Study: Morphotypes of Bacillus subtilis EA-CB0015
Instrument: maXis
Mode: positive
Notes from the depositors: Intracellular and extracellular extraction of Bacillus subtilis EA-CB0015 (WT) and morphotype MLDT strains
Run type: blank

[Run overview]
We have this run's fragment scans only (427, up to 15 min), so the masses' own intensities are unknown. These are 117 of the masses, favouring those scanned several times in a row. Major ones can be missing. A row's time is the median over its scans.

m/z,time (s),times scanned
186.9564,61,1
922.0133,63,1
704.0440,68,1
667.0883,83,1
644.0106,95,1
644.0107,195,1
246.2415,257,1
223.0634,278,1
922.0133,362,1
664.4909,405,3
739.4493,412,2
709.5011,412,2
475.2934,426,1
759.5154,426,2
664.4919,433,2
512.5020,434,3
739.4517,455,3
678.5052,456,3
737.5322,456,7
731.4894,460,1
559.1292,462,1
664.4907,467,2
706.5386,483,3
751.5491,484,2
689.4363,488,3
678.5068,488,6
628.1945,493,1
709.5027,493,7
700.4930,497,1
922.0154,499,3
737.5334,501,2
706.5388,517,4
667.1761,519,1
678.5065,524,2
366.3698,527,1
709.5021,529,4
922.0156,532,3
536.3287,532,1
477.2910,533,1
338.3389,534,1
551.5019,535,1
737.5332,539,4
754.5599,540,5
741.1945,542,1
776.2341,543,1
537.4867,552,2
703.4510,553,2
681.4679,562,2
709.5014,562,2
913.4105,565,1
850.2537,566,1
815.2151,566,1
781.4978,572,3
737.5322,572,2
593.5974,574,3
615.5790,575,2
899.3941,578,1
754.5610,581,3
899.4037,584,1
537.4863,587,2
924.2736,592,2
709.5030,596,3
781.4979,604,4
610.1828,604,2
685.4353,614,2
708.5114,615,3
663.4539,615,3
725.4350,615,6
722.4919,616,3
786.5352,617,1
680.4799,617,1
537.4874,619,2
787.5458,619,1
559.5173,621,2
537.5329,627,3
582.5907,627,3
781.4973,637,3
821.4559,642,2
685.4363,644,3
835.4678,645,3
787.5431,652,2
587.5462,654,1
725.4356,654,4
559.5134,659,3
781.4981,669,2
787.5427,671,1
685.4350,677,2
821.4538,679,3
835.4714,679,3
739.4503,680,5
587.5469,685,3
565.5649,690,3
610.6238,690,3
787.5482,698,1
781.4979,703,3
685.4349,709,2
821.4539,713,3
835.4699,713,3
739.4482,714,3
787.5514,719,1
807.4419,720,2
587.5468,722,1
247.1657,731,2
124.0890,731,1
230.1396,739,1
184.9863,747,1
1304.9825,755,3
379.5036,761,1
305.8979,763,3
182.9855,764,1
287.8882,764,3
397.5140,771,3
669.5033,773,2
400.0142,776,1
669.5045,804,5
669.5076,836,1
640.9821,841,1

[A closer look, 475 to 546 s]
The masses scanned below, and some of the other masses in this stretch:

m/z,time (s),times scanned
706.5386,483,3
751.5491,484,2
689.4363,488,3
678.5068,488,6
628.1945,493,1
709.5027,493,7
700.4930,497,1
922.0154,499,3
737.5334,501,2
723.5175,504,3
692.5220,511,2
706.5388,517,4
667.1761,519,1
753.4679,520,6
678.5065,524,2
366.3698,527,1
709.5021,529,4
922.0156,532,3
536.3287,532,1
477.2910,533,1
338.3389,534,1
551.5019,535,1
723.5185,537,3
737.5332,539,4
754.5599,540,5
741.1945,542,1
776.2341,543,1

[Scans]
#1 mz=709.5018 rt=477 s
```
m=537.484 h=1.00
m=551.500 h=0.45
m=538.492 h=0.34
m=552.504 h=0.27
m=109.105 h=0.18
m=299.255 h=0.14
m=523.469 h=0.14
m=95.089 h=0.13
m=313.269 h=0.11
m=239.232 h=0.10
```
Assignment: Tentative composition C37H74O10P+. This scan alone may not settle the call. Confidence 0.73.

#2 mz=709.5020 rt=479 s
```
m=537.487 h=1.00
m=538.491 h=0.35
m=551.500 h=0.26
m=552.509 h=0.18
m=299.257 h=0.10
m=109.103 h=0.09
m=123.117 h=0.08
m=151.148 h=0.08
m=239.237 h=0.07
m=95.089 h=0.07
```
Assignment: Likely formula C37H73O10P ([M+H]+, ion C37H74O10P+). This scan alone may not settle the call. Confidence 0.91.
Peak assignments:
  123.117 C9H15+
  151.148 C11H19+
  239.237 C16H31O+
  299.257 C18H35O3+
  537.487 C34H65O4+ loss of C3H9O6P

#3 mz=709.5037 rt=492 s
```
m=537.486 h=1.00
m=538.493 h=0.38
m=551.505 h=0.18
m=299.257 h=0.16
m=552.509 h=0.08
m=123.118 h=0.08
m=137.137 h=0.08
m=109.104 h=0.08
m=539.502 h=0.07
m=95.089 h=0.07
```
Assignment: Likely formula C37H73O10P ([M+H]+, ion C37H74O10P+). Confidence 0.96.
Peak assignments:
  123.118 C9H15+
  299.257 C18H35O3+
  537.486 C34H65O4+ loss of C3H9O6P
  551.505 C35H67O4+ loss of C2H7O6P

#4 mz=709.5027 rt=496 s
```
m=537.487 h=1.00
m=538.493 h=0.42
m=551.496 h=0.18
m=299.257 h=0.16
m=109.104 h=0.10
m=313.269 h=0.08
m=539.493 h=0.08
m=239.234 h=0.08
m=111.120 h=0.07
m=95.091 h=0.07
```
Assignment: Likely formula C37H73O10P ([M+H]+, ion C37H74O10P+). Confidence 0.97. Likely class: Glycerophospholipids.
Peak assignments:
  299.257 C18H35O3+
  537.487 C34H65O4+ loss of C3H9O6P

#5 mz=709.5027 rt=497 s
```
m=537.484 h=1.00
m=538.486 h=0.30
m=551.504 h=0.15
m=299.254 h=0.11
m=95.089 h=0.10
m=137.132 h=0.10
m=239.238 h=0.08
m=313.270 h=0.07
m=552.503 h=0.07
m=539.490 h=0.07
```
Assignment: Likely formula C37H73O10P ([M+H]+, ion C37H74O10P+). Confidence 0.97. Likely class: Glycerophospholipids.
Peak assignments:
  137.132 C10H17+
  239.238 C16H31O+
  551.504 C35H67O4+ loss of C2H7O6P

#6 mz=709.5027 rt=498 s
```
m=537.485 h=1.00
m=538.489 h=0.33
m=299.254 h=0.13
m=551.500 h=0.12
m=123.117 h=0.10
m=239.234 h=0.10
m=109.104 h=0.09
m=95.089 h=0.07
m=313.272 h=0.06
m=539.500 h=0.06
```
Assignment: Likely formula C37H73O10P ([M+H]+, ion C37H74O10P+). Confidence 0.97.
Peak assignments:
  123.117 C9H15+

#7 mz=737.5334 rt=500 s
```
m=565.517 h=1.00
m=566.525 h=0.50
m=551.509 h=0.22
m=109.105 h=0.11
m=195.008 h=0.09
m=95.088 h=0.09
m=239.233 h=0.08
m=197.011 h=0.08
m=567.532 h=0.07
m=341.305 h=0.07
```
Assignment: Likely formula C39H77O10P ([M+H]+, ion C39H78O10P+). Confidence 0.95. Likely class: Glycerophospholipids.
Peak assignments:
  341.305 C21H41O3+
  551.509 C35H67O4+ loss of C4H11O6P

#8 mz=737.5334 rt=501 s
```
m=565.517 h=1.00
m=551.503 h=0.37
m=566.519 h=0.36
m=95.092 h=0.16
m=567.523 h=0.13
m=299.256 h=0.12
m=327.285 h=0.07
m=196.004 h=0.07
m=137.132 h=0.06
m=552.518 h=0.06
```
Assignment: Likely formula C39H77O10P ([M+H]+, ion C39H78O10P+). Confidence 0.95. Likely class: Glycerophospholipids.
Peak assignments:
  137.132 C10H17+
  299.256 C18H35O3+
  551.503 C35H67O4+ loss of C4H11O6P

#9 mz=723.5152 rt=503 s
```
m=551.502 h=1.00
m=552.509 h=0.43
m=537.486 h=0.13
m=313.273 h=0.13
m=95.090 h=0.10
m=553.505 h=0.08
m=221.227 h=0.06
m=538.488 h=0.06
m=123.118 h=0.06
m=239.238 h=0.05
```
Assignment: Tentative composition C38H76O10P+.
Peak assignments:
  123.118 C9H15+
  221.227 C16H29+
  239.238 C16H31O+
  313.273 C19H37O3+
  537.486 C34H65O4+ loss of C4H11O6P

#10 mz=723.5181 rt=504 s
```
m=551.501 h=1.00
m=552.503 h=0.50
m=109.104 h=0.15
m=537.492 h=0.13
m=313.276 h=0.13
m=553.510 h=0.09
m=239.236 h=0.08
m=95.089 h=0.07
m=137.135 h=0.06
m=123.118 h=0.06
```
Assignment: Tentative composition C38H76O10P+.
Peak assignments:
  123.118 C9H15+
  239.236 C16H31O+
  313.276 C19H37O3+
  537.492 C34H65O4+ loss of C4H11O6P

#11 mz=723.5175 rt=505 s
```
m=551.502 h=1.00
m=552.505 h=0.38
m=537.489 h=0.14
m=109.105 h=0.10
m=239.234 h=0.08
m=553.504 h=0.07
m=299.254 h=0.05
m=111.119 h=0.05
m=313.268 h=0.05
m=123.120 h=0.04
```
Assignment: Likely formula C38H75O10P ([M+H]+, ion C38H76O10P+). Confidence 0.85. Likely class: Glycerophospholipids. This scan alone may not settle the call.
Peak assignments:
  537.489 C34H65O4+ loss of C4H11O6P

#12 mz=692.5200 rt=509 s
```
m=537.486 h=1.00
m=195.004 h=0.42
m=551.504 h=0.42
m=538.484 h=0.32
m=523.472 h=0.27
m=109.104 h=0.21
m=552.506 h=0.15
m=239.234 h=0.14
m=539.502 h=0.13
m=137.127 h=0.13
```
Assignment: phosphatidylethanolamine; PE 32:0; C37H74NO8P; [M+H]+.
Peak assignments:
  523.472 C33H63O4+ loss of C4H12NO4P
  538.484 C33H64NO4+ loss of C4H11O4P
  539.502 C34H67O4+ loss of C3H8NO4P
  551.504 C35H67O4+ loss of C2H8NO4P

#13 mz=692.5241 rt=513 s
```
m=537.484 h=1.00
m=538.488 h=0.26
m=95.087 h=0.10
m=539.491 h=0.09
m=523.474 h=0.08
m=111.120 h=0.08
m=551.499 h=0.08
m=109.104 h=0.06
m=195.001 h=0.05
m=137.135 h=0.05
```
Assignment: Level 3: related to PC 30:0, with -CH2 (-14.0157 Da). Likely C37H74NO8P, observed as [M+H]+. The formula is firmer than the structure.
Peak assignments:
  95.087 C7H11+

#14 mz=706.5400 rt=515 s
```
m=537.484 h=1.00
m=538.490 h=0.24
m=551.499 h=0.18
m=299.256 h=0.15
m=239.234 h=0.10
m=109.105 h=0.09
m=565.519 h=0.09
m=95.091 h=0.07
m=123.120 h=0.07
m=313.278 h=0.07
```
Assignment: Ion formula C38H77NO8P+; adduct and structure open. Confidence 0.98. Likely class: Glycerophospholipids.
Peak assignments:
  299.256 C18H35O3+
  565.519 C36H69O4+ loss of C2H8NO4P

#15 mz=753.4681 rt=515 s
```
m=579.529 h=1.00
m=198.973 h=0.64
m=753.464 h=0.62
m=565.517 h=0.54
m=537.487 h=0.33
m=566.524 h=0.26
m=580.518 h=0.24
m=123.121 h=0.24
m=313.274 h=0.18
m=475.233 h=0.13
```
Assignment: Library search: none. Formula: undetermined.

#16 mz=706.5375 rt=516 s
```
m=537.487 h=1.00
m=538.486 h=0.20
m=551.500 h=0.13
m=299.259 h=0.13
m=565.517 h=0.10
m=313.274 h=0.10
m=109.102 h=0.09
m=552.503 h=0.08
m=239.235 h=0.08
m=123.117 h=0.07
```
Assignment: Likely formula C38H76NO8P ([M+H]+, ion C38H77NO8P+). Confidence 0.92.
Chance of each structure for C38H76NO8P [M+H]+:
  PE-NMe2(16:0/15:0), CCCCCCCCCCCCCCCC(=O)OCC(COP(=O)(O)OCCN(C)C)OC(=O)CCCCCCCCCCCCCC (7%)
  PE-NMe2(15:0/16:0), CCCCCCCCCCCCCCCC(=O)OC(COC(=O)CCCCCCCCCCCCCC)COP(=O)(O)OCCN(C)C (5%)
  CCCCCCCCCCCCCCCC(=O)OC(COC(=O)CCCCCCCCCCCCCC)COP(=O)(O)OCCCCN (3%)
  not listed (85%)
Peak assignments:
  109.102 C8H13+
  123.117 C9H15+
  299.259 C18H35O3+
  313.274 C19H37O3+
  537.487 C34H65O4+ loss of C4H12NO4P
  538.486 C33H64NO4+ loss of C5H13O4P
  552.503 C34H66NO4+ loss of C4H11O4P
  565.517 C36H69O4+ loss of C2H8NO4P

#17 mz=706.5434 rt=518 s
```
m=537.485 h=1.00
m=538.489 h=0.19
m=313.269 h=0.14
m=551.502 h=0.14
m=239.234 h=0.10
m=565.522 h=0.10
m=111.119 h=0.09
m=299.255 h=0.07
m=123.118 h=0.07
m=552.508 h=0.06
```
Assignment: Ion formula C38H77NO8P+; adduct and structure open. Confidence 0.98. Likely class: Glycerophospholipids.
Peak assignments:
  123.118 C9H15+
  565.522 C36H69O4+ loss of C2H8NO4P

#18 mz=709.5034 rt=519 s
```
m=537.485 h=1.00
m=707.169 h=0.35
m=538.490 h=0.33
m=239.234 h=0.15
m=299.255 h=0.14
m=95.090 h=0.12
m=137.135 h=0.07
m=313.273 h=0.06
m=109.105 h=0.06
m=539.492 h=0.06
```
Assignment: Tentative composition C37H74O10P+. This scan alone may not settle the call.

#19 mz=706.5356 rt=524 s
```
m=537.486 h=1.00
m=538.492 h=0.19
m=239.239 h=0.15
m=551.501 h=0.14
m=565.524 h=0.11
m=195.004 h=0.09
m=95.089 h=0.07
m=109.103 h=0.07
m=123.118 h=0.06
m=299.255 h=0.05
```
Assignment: Ion formula C38H77NO8P+; adduct and structure open. Confidence 0.98. Likely class: Glycerophospholipids.
Peak assignments:
  109.103 C8H13+
  123.118 C9H15+
  239.239 C16H31O+
  537.486 C34H65O4+ loss of C4H12NO4P
  565.524 C36H69O4+ loss of C2H8NO4P

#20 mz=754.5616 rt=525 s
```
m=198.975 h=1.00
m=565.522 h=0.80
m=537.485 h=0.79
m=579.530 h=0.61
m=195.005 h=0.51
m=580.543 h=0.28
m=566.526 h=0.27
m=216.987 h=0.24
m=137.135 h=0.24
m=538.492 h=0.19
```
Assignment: The ion is best explained as C39H81NO10P+.
Peak assignments:
  195.005 C5H8O6P+
  537.485 C34H65O4+
  565.522 C36H69O4+

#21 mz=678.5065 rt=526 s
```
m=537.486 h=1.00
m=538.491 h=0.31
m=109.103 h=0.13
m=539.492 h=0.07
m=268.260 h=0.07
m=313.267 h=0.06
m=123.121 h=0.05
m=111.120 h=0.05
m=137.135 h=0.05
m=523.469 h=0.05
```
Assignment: phosphatidylethanolamine; PE 31:0; C36H72NO8P; [M+H]+.
Peak assignments:
  537.486 C34H65O4+ loss of C2H8NO4P

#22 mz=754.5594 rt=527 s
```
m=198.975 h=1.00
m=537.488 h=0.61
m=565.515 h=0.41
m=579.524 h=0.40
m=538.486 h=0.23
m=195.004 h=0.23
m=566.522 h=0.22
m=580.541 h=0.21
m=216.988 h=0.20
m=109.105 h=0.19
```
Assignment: Tentative composition C39H81NO10P+. This scan alone may not settle the call. Confidence 0.74.
Peak assignments:
  216.988 C7H6O6P+
  537.488 C34H65O4+
  538.486 C33H64NO4+

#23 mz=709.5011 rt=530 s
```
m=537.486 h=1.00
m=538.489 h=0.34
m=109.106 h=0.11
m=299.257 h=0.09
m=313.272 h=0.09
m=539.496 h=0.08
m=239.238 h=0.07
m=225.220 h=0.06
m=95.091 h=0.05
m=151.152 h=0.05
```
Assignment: Likely formula C37H73O10P ([M+H]+, ion C37H74O10P+). Confidence 0.97. Likely class: Glycerophospholipids.
Peak assignments:
  239.238 C16H31O+
  299.257 C18H35O3+
  313.272 C19H37O3+
  537.486 C34H65O4+ loss of C3H9O6P

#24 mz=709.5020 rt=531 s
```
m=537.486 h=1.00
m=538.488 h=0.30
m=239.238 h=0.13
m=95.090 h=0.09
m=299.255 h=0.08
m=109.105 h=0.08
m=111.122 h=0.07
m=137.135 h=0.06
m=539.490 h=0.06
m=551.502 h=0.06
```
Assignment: Tentative composition C37H74O10P+. This scan alone may not settle the call. Confidence 0.73.
Peak assignments:
  239.238 C16H31O+
  537.486 C34H65O4+ loss of C3H9O6P
  551.502 C35H67O4+ loss of C2H7O6P

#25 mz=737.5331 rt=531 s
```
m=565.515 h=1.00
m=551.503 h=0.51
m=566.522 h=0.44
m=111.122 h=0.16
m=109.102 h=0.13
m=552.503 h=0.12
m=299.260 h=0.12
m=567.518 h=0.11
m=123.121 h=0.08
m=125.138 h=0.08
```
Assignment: Likely formula C39H77O10P ([M+H]+, ion C39H78O10P+). Confidence 0.94.
Peak assignments:
  109.102 C8H13+
  299.260 C18H35O3+
  551.503 C35H67O4+ loss of C4H11O6P

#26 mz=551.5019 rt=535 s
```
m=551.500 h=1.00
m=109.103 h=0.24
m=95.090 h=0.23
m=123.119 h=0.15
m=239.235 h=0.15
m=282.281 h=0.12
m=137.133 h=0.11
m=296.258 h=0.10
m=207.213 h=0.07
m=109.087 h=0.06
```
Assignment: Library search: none. Formula: undetermined. Small ions: 137.133 C10H17+.

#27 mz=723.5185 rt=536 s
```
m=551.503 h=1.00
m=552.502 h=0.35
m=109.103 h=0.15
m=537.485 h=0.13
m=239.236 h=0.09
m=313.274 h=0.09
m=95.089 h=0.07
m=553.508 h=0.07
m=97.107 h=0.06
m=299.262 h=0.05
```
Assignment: Tentative composition C38H76O10P+.
Peak assignments:
  239.236 C16H31O+
  313.274 C19H37O3+
  551.503 C35H67O4+ loss of C3H9O6P

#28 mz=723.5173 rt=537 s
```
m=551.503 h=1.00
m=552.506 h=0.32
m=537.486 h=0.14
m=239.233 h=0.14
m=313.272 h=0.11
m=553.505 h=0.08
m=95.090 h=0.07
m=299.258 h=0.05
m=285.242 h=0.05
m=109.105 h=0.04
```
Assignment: Tentative composition C38H76O10P+.
Peak assignments:
  285.242 C17H33O3+
  299.258 C18H35O3+
  313.272 C19H37O3+
  551.503 C35H67O4+ loss of C3H9O6P

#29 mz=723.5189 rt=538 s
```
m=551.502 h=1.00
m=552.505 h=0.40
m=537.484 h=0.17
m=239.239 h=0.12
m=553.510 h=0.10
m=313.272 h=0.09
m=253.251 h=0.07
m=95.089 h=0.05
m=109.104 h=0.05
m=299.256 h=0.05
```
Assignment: Tentative composition C38H76O10P+.
Peak assignments:
  239.239 C16H31O+
  253.251 C17H33O+
  313.272 C19H37O3+
  551.502 C35H67O4+ loss of C3H9O6P

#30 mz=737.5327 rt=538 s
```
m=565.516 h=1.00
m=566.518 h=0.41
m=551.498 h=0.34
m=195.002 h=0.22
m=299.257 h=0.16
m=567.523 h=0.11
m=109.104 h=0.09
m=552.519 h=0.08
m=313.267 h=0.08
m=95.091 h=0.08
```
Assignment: Tentative composition C39H78O10P+.
Peak assignments:
  299.257 C18H35O3+

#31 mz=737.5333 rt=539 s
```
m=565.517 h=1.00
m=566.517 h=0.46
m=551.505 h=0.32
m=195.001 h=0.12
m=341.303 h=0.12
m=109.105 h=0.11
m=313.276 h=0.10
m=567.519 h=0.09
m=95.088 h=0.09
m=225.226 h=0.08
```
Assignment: Likely formula C39H77O10P ([M+H]+, ion C39H78O10P+). Confidence 0.94. Likely class: Glycerophospholipids.
Peak assignments:
  313.276 C19H37O3+
  341.303 C21H41O3+
  551.505 C35H67O4+ loss of C4H11O6P

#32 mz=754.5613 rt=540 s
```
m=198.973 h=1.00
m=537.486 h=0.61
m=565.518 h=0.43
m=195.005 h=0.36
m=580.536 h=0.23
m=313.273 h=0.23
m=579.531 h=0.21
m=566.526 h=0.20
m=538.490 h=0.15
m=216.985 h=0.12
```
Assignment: Elutes with scan 25, and the two masses fit one molecule, C39H77O10P, as [M+H]+ there and [M+NH4]+ here. PG 33:0, C39H77O10P, [M+NH4]+; phosphatidylglycerol (or its isomer BMP) by its class-specific fragments. Only the total of carbons and double bonds is known.
Peak assignments:
  195.005 C5H8O6P+
  313.273 C19H37O3+
  537.486 C34H65O4+
  565.518 C36H69O4+

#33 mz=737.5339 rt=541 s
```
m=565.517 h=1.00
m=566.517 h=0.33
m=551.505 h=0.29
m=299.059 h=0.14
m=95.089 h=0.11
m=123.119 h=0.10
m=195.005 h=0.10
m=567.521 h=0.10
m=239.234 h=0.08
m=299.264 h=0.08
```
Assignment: Elutes with scan 32, and together they fit one molecule, C39H77O10P, as [M+NH4]+ there and [M+H]+ here. So this ion is probably C39H78O10P+.
Peak assignments:
  195.005 C5H8O6P+
  551.505 C35H67O4+ loss of C4H11O6P

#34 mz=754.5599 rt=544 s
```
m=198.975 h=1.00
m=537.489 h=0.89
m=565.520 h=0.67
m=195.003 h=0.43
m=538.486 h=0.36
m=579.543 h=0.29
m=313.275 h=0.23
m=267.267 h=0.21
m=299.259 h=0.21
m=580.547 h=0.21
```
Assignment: This mass peaks at the same time as that of scan 25, and together they fit one molecule, C39H77O10P, as [M+H]+ there and [M+NH4]+ here. That would make the ion C39H81NO10P+.
Peak assignments:
  267.267 C18H35O+
  299.259 C18H35O3+
  313.275 C19H37O3+
  537.489 C34H65O4+
  538.486 C33H64NO4+
  565.520 C36H69O4+

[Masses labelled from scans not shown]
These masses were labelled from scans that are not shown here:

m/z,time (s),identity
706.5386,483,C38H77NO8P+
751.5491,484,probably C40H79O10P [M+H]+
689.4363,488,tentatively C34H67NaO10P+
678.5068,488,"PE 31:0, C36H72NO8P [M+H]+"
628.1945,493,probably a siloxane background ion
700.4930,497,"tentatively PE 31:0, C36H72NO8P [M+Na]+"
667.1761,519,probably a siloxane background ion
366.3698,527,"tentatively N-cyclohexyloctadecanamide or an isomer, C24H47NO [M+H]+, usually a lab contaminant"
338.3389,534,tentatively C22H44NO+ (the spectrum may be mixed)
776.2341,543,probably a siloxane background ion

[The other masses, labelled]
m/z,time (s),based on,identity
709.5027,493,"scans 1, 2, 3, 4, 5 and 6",probably C37H73O10P [M+H]+
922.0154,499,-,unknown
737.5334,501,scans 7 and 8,probably C39H77O10P [M+H]+
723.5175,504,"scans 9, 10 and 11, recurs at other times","probably C38H75O10P [M+H]+ (perhaps background, or a peak's tail)"
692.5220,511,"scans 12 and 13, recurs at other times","PE 32:0, C37H74NO8P [M+H]+ (perhaps background, or a peak's tail)"
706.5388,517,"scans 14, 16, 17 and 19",probably C38H76NO8P [M+H]+
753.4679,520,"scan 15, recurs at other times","unknown (perhaps background, or a peak's tail)"
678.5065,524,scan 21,"PE 31:0, C36H72NO8P [M+H]+"
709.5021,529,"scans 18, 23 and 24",probably C37H73O10P [M+H]+
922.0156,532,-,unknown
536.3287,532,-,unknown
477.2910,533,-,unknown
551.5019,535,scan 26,unknown
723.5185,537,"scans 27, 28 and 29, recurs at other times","tentatively C38H76O10P+ (perhaps background, or a peak's tail)"
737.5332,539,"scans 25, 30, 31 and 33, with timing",probably [M+H]+ of the molecule that gives 754.5599 (PG 33:0 or its isomer BMP)
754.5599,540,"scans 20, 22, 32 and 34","PG 33:0 or its isomer BMP, C39H77O10P [M+NH4]+"
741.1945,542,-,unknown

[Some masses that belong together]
- At 540 s, 2 masses probably come from one molecule, PG 33:0 or its isomer BMP (C39H77O10P): 754.5599 [M+NH4]+ and 737.5332 [M+H]+.